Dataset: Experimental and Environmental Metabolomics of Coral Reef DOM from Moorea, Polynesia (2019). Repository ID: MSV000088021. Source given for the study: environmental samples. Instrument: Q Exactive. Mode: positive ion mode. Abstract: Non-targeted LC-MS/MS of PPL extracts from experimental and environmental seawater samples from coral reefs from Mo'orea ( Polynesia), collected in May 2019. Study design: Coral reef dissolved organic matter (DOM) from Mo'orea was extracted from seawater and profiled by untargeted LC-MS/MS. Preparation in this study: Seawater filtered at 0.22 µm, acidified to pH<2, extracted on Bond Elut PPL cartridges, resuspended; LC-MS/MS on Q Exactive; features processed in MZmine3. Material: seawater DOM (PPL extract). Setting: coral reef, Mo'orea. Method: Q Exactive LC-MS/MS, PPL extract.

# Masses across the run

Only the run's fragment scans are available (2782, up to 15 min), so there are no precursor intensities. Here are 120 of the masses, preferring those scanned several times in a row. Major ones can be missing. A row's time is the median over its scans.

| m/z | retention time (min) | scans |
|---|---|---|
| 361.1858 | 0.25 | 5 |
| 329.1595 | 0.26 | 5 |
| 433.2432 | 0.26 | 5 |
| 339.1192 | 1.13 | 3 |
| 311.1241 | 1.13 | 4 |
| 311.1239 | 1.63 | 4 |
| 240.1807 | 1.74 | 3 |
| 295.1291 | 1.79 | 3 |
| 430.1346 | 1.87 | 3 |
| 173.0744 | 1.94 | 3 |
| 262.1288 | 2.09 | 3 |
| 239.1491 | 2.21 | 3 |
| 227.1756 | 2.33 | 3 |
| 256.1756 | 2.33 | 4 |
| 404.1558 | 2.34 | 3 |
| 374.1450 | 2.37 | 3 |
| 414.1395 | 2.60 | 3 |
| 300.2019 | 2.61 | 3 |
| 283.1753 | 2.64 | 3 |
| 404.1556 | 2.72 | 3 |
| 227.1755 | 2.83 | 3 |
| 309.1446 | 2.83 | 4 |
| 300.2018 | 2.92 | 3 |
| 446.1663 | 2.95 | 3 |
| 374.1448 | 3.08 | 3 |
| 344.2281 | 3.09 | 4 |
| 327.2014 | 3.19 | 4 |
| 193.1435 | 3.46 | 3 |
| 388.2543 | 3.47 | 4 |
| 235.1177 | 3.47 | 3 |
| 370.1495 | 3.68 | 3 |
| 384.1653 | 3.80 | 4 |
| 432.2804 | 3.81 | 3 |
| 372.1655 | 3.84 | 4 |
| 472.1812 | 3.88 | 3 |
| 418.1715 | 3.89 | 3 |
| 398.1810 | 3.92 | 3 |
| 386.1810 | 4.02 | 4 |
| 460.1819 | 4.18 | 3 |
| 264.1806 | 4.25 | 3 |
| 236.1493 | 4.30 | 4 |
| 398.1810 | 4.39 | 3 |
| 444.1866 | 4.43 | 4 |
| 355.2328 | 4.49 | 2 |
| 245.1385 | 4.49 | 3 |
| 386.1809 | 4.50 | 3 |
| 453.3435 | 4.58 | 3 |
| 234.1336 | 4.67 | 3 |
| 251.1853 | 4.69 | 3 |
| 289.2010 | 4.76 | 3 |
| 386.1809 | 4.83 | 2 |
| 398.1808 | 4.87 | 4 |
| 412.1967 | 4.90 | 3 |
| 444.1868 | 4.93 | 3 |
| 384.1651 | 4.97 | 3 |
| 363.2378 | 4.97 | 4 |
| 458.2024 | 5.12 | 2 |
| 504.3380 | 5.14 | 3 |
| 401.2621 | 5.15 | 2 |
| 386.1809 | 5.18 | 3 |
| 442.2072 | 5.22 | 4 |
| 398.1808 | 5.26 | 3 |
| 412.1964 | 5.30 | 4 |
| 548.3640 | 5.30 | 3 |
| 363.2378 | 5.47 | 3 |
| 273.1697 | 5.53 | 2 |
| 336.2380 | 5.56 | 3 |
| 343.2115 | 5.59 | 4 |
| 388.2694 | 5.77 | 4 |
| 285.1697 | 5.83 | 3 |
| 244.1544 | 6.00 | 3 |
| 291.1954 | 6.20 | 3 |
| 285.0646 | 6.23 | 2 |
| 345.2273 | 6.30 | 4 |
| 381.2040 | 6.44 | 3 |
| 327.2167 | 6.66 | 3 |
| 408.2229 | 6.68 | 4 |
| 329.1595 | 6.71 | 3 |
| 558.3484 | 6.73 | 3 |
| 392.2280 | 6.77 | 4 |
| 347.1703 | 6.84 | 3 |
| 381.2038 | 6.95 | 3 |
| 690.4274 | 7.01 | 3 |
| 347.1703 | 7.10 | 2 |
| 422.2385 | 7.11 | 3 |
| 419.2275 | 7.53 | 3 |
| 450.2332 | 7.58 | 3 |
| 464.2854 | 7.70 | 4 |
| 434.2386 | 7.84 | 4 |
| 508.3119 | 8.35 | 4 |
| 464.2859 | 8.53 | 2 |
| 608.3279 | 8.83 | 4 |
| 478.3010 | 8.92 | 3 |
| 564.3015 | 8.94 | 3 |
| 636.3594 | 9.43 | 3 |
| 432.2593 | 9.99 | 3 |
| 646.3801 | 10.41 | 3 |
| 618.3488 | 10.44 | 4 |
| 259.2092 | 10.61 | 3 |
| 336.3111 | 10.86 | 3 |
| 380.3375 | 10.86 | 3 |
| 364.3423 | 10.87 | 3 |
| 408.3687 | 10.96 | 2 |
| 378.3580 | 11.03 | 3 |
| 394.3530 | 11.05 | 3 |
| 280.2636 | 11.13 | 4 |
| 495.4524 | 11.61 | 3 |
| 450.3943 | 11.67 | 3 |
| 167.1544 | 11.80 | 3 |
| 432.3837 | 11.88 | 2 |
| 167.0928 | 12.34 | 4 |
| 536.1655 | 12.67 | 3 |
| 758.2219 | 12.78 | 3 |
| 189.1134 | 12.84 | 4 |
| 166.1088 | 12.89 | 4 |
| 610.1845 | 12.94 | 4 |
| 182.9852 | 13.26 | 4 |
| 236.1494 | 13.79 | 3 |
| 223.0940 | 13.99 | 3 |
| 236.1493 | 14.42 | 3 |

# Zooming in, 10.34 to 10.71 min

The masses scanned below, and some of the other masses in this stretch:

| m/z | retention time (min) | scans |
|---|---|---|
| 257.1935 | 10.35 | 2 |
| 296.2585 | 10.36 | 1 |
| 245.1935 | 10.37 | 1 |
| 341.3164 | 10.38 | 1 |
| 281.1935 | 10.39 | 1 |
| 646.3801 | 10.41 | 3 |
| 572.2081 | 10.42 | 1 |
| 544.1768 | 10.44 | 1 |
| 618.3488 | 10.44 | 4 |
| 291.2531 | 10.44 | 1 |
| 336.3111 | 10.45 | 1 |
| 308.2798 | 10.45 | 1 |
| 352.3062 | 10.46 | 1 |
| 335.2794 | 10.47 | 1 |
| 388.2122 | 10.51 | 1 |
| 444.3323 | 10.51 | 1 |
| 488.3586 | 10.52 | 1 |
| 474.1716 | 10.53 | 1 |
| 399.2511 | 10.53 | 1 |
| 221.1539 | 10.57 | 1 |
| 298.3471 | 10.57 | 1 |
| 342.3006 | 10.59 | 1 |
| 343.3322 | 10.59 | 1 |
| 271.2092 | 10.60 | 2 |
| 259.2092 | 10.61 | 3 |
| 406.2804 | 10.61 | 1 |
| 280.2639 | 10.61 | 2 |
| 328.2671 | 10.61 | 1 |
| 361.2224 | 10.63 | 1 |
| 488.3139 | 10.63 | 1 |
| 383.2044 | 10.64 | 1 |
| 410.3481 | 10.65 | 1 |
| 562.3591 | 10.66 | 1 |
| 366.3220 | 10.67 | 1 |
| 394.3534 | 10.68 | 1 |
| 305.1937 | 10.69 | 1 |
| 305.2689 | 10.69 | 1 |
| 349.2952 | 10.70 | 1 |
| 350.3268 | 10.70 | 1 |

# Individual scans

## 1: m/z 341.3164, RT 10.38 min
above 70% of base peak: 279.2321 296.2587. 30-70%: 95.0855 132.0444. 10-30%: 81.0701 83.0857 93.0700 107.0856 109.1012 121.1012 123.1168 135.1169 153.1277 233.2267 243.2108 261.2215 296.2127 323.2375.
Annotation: Ion formula probably C20H41N2O2+. This ion alone may not settle the call. Estimated probability 0.83.
Annotated peaks:
81.0701 C6H9+
83.0857 C6H11+
93.0700 C7H9+
95.0855 C7H11+
107.0856 C8H11+
109.1012 C8H13+
121.1012 C9H13+
123.1168 C9H15+
135.1169 C10H15+
153.1277 C10H17O+ loss of C10H24N2O
233.2267 C17H29+
296.2587 C18H34NO2+ loss of C2H7N

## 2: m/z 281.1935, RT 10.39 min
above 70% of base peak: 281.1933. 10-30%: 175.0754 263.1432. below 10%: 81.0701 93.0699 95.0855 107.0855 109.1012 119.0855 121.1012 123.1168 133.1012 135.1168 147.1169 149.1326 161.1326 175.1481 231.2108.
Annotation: Fragments with one fitting formula: 161.1326 C12H17+, 149.1326 C11H17+, 147.1169 C11H15+, 135.1168 C10H15+, 133.1012 C10H13+, 123.1168 C9H15+, 121.1012 C9H13+, 119.0855 C9H11+, 109.1012 C8H13+, 107.0855 C8H11+, 95.0855 C7H11+, 93.0699 C7H9+, 81.0701 C6H9+.

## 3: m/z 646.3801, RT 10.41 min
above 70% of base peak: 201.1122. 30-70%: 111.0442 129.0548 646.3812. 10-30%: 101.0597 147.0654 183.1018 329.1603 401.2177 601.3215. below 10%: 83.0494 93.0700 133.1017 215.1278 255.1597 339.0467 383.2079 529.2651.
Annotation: C32H56NO12+; most likely C32H52O12 as [M+NH4]+. No structure assigned. Estimated probability 0.85.
Annotated peaks:
83.0494 C5H7O+
93.0700 C7H9+
101.0597 C5H9O2+
111.0442 C6H7O2+
133.1017 C10H13+
147.0654 C6H11O4+
183.1018 C10H15O3+
201.1122 C10H17O4+
215.1278 C11H19O4+
255.1597 C14H23O4+
329.1603 C16H25O7+
383.2079 C20H31O7+
401.2177 C20H33O8+
529.2651 C26H41O11+ loss of C6H15NO
601.3215 C30H49O12+ loss of C2H7N
646.3812 C32H56NO12+ (precursor)

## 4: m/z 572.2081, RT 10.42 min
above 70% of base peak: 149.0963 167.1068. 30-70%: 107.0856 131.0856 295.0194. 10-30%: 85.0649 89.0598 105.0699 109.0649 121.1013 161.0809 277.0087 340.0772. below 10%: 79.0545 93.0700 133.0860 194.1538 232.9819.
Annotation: Fragments with one fitting formula: 167.1068 C10H15O2+, 161.0809 C7H13O4+, 149.0963 C10H13O+, 133.0860 C6H13O3+, 131.0856 C10H11+, 121.1013 C9H13+, 109.0649 C7H9O+, 107.0856 C8H11+, 105.0699 C8H9+, 93.0700 C7H9+, 89.0598 C4H9O2+, 85.0649 C5H9O+, 79.0545 C6H7+. Possible markers: 89.0598 (polyethylene glycol unit). Ranked ion formulas (unconfirmed): C20H40NNaO14P+, score 0.17.

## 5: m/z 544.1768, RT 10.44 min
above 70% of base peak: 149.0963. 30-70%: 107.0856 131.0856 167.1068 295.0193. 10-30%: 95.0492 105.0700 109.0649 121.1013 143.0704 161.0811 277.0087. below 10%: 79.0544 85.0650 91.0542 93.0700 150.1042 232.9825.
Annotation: Fragments with one fitting formula: 167.1068 C10H15O2+, 161.0811 C7H13O4+, 149.0963 C10H13O+, 143.0704 C7H11O3+, 131.0856 C10H11+, 121.1013 C9H13+, 109.0649 C7H9O+, 107.0856 C8H11+, 105.0700 C8H9+, 95.0492 C6H7O+, 93.0700 C7H9+, 91.0542 C7H7+, 85.0650 C5H9O+, 79.0544 C6H7+. Ranked ion formulas (unconfirmed): C18H36NNaO14P+, score 0.17.

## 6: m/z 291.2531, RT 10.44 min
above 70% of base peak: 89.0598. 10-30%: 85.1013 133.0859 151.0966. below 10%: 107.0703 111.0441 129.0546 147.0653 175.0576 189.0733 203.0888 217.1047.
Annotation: Tentatively 2-[2-(2-decoxyethoxy)ethoxy]ethanol, CCCCCCCCCCOCCOCCOCCO or a related isomer (C16H34O4, [M+H]+). Estimated probability 0.55.
Annotated peaks:
85.1013 C6H13+
107.0703 C4H11O3+ loss of C12H24O
151.0966 C6H15O4+ loss of C10H20

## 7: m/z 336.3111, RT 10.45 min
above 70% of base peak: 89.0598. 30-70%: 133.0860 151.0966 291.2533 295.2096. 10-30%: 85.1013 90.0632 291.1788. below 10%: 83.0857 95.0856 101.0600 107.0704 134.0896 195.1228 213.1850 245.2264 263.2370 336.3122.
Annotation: [M+NH4]+ of C18H38O4; probably Triethylene Glycol Monododecyl Ether, CCCCCCCCCCCCOCCOCCOCCO or a near isomer. Estimated probability 0.85.
Structure candidates for C18H38O4 [M+NH4]+, most likely first:
Triethylene Glycol Monododecyl Ether, CCCCCCCCCCCCOCCOCCOCCO (0.42)
none of these (0.58)
Annotated peaks:
83.0857 C6H11+
85.1013 C6H13+
95.0856 C7H11+
101.0600 C5H9O2+
107.0704 C4H11O3+
151.0966 C6H15O4+ loss of C12H27N
291.2533 C16H35O4+ loss of C2H7N
336.3122 C18H42NO4+ (precursor)

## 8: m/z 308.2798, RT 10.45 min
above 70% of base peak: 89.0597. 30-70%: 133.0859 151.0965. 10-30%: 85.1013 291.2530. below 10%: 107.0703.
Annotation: Comes out with scan 6, and the two masses fit one molecule, C16H34O4, as [M+H]+ there and [M+NH4]+ here. Tentatively 2-[2-(2-decoxyethoxy)ethoxy]ethanol, CCCCCCCCCCOCCOCCOCCO or a related isomer (C16H34O4, [M+NH4]+). Estimated probability 0.56. Class: Organooxygen compounds.
Annotated peaks:
85.1013 C6H13+
107.0703 C4H11O3+
151.0965 C6H15O4+ loss of C10H23N
291.2530 C16H35O4+ loss of NH3

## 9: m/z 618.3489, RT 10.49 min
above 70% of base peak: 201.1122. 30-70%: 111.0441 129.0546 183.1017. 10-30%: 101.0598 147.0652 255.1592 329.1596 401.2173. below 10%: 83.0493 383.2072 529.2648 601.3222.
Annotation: [M+NH4]+ of C30H48O12, probably (AA-BD)3 cyclic, O=C1CCCCC(=O)OCCCCOC(=O)CCCCC(=O)OCCCCOC(=O)CCCCC(=O)OCCCCO1. Estimated probability 0.81.
Structure candidates for C30H48O12 [M+NH4]+, most likely first:
(AA-BD)3 cyclic, O=C1CCCCC(=O)OCCCCOC(=O)CCCCC(=O)OCCCCOC(=O)CCCCC(=O)OCCCCO1 (0.81)
none of these (0.19)
Annotated peaks:
83.0493 C5H7O+
101.0598 C5H9O2+
111.0441 C6H7O2+
147.0652 C6H11O4+
183.1017 C10H15O3+
201.1122 C10H17O4+
255.1592 C14H23O4+
329.1596 C16H25O7+
383.2072 C20H31O7+
401.2173 C20H33O8+
529.2648 C26H41O11+ loss of C4H11NO
601.3222 C30H49O12+ loss of NH3

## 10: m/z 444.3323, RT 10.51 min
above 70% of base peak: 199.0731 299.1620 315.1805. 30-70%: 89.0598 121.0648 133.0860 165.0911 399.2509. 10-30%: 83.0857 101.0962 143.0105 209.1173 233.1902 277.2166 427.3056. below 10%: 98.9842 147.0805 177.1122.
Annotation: Ion formula C24H46NO6+; adduct and structure open. Estimated probability 1.00. Class: Benzene and substituted derivatives.
Annotated peaks:
83.0857 C6H11+
101.0962 C6H13O+
121.0648 C8H9O+
147.0805 C10H11O+
165.0911 C10H13O2+
209.1173 C12H17O3+
233.1902 C16H25O+
315.1805 C16H27O6+ loss of C8H19N
427.3056 C24H43O6+ loss of NH3

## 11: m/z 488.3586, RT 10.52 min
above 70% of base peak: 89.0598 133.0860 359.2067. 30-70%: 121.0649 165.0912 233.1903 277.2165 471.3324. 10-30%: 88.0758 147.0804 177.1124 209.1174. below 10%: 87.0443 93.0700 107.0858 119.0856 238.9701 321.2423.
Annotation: [M+NH4]+ of C26H46O7, probably CC(C)(C)CC(C)(C)c1ccc(OCCOCCOCCOCCOCCOCCO)cc1. Estimated probability 0.77.
Structure candidates for C26H46O7 [M+NH4]+, most likely first:
CC(C)(C)CC(C)(C)c1ccc(OCCOCCOCCOCCOCCOCCO)cc1 (0.77)
none of these (0.23)
Annotated peaks:
87.0443 C4H7O2+
93.0700 C7H9+
107.0858 C8H11+
119.0856 C9H11+
121.0649 C8H9O+
147.0804 C10H11O+
165.0912 C10H13O2+
209.1174 C12H17O3+
233.1903 C16H25O+
359.2067 C18H31O7+ loss of C8H19N
471.3324 C26H47O7+ loss of NH3

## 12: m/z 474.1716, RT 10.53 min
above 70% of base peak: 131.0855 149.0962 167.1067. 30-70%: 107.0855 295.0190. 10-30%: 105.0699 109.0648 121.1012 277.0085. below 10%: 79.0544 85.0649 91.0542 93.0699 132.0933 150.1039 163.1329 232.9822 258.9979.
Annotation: Fragments with one fitting formula: 163.1329 C8H19O3+, 149.0962 C10H13O+, 131.0855 C10H11+, 121.1012 C9H13+, 109.0648 C7H9O+, 107.0855 C8H11+, 105.0699 C8H9+, 85.0649 C5H9O+, 79.0544 C6H7+.

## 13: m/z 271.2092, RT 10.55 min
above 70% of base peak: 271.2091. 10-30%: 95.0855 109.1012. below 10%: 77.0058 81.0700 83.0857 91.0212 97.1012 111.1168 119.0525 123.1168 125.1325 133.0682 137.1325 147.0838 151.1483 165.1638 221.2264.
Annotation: C16H31OS+; most likely C16H30OS as [M+H]+. No structure assigned. Estimated probability 0.88.
Annotated peaks:
77.0058 C2H5OS+ loss of C14H26
81.0700 C6H9+ loss of C10H22OS
83.0857 C6H11+ loss of C10H20OS
91.0212 C3H7OS+ loss of C13H24
95.0855 C7H11+ loss of C9H20OS
97.1012 C7H13+ loss of C9H18OS
109.1012 C8H13+ loss of C8H18OS
111.1168 C8H15+ loss of C8H16OS
119.0525 C5H11OS+ loss of C11H20
123.1168 C9H15+ loss of C7H16OS
125.1325 C9H17+ loss of C7H14OS
133.0682 C6H13OS+ loss of C10H18
137.1325 C10H17+ loss of C6H14OS
147.0838 C7H15OS+ loss of C9H16
151.1483 C11H19+ loss of C5H12OS
165.1638 C12H21+ loss of C4H10OS
221.2264 C16H29+ loss of H2OS
271.2091 C16H31OS+ (precursor)

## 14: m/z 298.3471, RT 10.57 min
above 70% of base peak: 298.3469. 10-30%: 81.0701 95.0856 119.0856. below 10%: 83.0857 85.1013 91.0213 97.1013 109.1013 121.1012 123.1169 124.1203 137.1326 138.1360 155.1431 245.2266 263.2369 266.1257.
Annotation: Ion formula probably C20H44N+.

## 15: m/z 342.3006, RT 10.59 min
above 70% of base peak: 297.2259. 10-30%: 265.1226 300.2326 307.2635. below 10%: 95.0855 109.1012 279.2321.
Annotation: Ion formula C20H40NO3+; adduct and structure open. A better scan would help confirm this. Much of the strong signal is not assigned to this ion.

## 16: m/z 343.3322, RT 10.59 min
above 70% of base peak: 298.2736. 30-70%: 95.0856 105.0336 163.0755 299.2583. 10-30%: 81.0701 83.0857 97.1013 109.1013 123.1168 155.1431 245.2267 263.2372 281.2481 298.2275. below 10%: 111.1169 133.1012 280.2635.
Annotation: Ion formula probably C20H43N2O2+. The call may need more than this one scan. Estimated probability 0.64.
Annotated peaks:
81.0701 C6H9+
83.0857 C6H11+
95.0856 C7H11+
97.1013 C7H13+
109.1013 C8H13+
111.1169 C8H15+
123.1168 C9H15+
133.1012 C10H13+
155.1431 C10H19O+ loss of C10H24N2O
280.2635 C18H34NO+
298.2736 C18H36NO2+ loss of C2H7N

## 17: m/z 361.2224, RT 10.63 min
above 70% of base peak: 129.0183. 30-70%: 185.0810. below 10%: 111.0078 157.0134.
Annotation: Neutral formula C18H32O7 ([M+H]+); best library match Tributyl citrate, SMILES CCCCOC(=O)CC(O)(CC(=O)OCCCC)C(=O)OCCCC.
Annotated peaks:
111.0078 C5H3O3+
129.0183 C5H5O4+
157.0134 C6H5O5+
185.0810 C9H13O4+ loss of C9H20O3

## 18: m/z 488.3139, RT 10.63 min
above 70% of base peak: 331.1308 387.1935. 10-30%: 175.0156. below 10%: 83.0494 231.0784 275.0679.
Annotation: Ion formula probably C27H47KNO4+. This ion alone may not settle the call. Estimated probability 0.62.
Annotated peaks:
83.0494 C5H7O+
175.0156 C8H8KO2+
231.0784 C12H16KO2+
275.0679 C13H16KO4+
331.1308 C17H24KO4+ loss of C10H23N
387.1935 C21H32KO4+ loss of C6H15N

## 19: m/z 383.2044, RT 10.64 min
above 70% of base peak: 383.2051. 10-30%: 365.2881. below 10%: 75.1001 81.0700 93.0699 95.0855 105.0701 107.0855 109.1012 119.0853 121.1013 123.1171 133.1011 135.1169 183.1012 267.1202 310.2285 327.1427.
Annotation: Appears at about the same time as scan 17, and the two masses fit one molecule, C18H32O7, as [M+H]+ there and [M+Na]+ here. That would make the ion C18H32NaO7+.
Annotated peaks:
81.0700 C6H9+
93.0699 C7H9+
95.0855 C7H11+
105.0701 C8H9+
107.0855 C8H11+
109.1012 C8H13+
119.0853 C9H11+
121.1013 C9H13+
123.1171 C9H15+
133.1011 C10H13+
135.1169 C10H15+
183.1012 C10H15O3+
267.1202 C12H20NaO5+ loss of C6H12O2
383.2051 C18H32NaO7+ (precursor)

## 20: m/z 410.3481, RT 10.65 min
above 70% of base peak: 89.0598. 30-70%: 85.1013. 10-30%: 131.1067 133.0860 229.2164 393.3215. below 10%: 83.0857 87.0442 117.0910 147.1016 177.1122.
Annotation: Tentatively 2-[2-[2-[2-(2-undecoxyethoxy)ethoxy]ethoxy]ethoxy]ethanol, CCCCCCCCCCCOCCOCCOCCOCCOCCO or a related isomer (C21H44O6, [M+NH4]+). Estimated probability 0.51.
Annotated peaks:
83.0857 C6H11+
85.1013 C6H13+
87.0442 C4H7O2+
117.0910 C6H13O2+
131.1067 C7H15O2+
147.1016 C7H15O3+
393.3215 C21H45O6+ loss of NH3

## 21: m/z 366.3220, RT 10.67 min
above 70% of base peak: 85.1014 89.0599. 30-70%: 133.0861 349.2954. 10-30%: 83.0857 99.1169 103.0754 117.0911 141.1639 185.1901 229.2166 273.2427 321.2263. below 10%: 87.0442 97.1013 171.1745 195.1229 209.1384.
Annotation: Mass differences fit NH3 to 349.2954. Fragments with one fitting formula: 141.1639 C10H21+, 133.0861 C6H13O3+, 117.0911 C6H13O2+, 103.0754 C5H11O2+, 99.1169 C7H15+, 97.1013 C7H13+, 89.0599 C4H9O2+, 87.0442 C4H7O2+, 85.1014 C6H13+, 83.0857 C6H11+. Possible markers: 133.0861 (polyethylene glycol unit), 89.0599 (polyethylene glycol unit).

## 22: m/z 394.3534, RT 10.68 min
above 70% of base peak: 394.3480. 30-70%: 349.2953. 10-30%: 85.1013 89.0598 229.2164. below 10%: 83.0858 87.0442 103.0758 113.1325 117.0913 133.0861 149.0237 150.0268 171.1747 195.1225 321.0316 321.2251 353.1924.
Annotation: Mass differences fit C2H7N to 349.2953. Fragments with one fitting formula: 171.1747 C11H23O+, 133.0861 C6H13O3+, 117.0913 C6H13O2+, 113.1325 C8H17+, 103.0758 C5H11O2+, 89.0598 C4H9O2+, 87.0442 C4H7O2+, 85.1013 C6H13+, 83.0858 C6H11+. Possible markers: 89.0598 (polyethylene glycol unit).

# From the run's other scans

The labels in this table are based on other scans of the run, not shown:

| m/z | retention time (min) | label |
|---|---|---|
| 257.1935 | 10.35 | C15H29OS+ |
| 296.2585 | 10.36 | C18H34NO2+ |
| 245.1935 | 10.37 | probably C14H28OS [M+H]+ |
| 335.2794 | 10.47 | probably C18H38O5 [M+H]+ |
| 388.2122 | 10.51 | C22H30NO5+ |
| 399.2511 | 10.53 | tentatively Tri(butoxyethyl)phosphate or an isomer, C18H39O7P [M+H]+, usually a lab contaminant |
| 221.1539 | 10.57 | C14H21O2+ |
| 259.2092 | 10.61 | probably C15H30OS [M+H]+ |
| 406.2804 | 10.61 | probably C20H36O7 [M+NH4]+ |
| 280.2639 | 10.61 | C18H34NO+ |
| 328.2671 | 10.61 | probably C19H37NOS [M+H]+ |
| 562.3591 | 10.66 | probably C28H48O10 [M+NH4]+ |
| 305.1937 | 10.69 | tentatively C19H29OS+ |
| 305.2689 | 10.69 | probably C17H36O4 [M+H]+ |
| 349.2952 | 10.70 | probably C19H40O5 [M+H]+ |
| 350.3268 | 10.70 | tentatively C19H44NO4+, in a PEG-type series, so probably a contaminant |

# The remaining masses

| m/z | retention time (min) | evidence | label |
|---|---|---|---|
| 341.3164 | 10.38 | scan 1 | tentatively C20H41N2O2+ |
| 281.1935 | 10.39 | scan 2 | no label |
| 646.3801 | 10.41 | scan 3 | probably C32H52O12 [M+NH4]+ |
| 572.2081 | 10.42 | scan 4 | no label |
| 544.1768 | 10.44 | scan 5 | no label |
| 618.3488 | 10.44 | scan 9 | likely (AA-BD)3 cyclic, C30H48O12 [M+NH4]+, usually a lab contaminant |
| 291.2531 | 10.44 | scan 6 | tentatively 2-[2-(2-decoxyethoxy)ethoxy]ethanol or an isomer, C16H34O4 [M+H]+, usually a lab contaminant |
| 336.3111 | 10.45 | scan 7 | likely Triethylene Glycol Monododecyl Ether or an isomer, C18H38O4 [M+NH4]+, usually a lab contaminant |
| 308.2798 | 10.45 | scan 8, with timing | probably [M+NH4]+ of the molecule that gives 291.2531 (tentatively 2-[2-(2-decoxyethoxy)ethoxy]ethanol or an isomer), usually a lab contaminant |
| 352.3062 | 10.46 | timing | probably [M+NH4]+ of the molecule that gives 335.2794 (C18H38O5) |
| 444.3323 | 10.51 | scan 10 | C24H46NO6+ |
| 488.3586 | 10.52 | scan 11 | likely CC(C)(C)CC(C)(C)c1ccc(OCCOCCOCCOCCOCCOCCO)cc1, C26H46O7 [M+NH4]+, usually a lab contaminant |
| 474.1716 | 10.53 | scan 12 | no label |
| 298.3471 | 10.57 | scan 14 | tentatively C20H44N+ |
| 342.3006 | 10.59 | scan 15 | probably C20H40NO3+ (the spectrum may be mixed) |
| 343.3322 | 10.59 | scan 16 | tentatively C20H43N2O2+ |
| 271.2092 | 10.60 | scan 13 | probably C16H30OS [M+H]+ |
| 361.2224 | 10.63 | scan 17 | putatively Tributyl citrate, C18H32O7 [M+H]+, usually a lab contaminant |
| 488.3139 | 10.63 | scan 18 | tentatively C27H47KNO4+ |
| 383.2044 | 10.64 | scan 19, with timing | probably [M+Na]+ of the molecule that gives 361.2224 (putatively Tributyl citrate), usually a lab contaminant |
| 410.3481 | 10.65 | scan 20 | tentatively 2-[2-[2-[2-(2-undecoxyethoxy)ethoxy]ethoxy]ethoxy]ethanol or an isomer, C21H44O6 [M+NH4]+, usually a lab contaminant |
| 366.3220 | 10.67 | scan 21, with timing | probably [M+NH4]+ of the molecule that gives 349.2952 (C19H40O5) |
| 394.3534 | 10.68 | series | likely a PEG-type polymer or detergent, in a series with steps of C2H4O |

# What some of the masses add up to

- At 10.44 min, 2 masses probably come from one molecule, tentatively 2-[2-(2-decoxyethoxy)ethoxy]ethanol or an isomer (C16H34O4), usually a lab contaminant: 291.2531 [M+H]+ and 308.2798 [M+NH4]+.
- At 10.47 min, 2 masses probably come from one molecule, C18H38O5: 335.2794 [M+H]+ and 352.3062 [M+NH4]+.
- At 10.63 min, 2 masses probably come from one molecule, putatively Tributyl citrate (C18H32O7), usually a lab contaminant: 361.2224 [M+H]+ and 383.2044 [M+Na]+.
- At 10.70 min, 2 masses probably come from one molecule, C19H40O5: 349.2952 [M+H]+ and 366.3220 [M+NH4]+.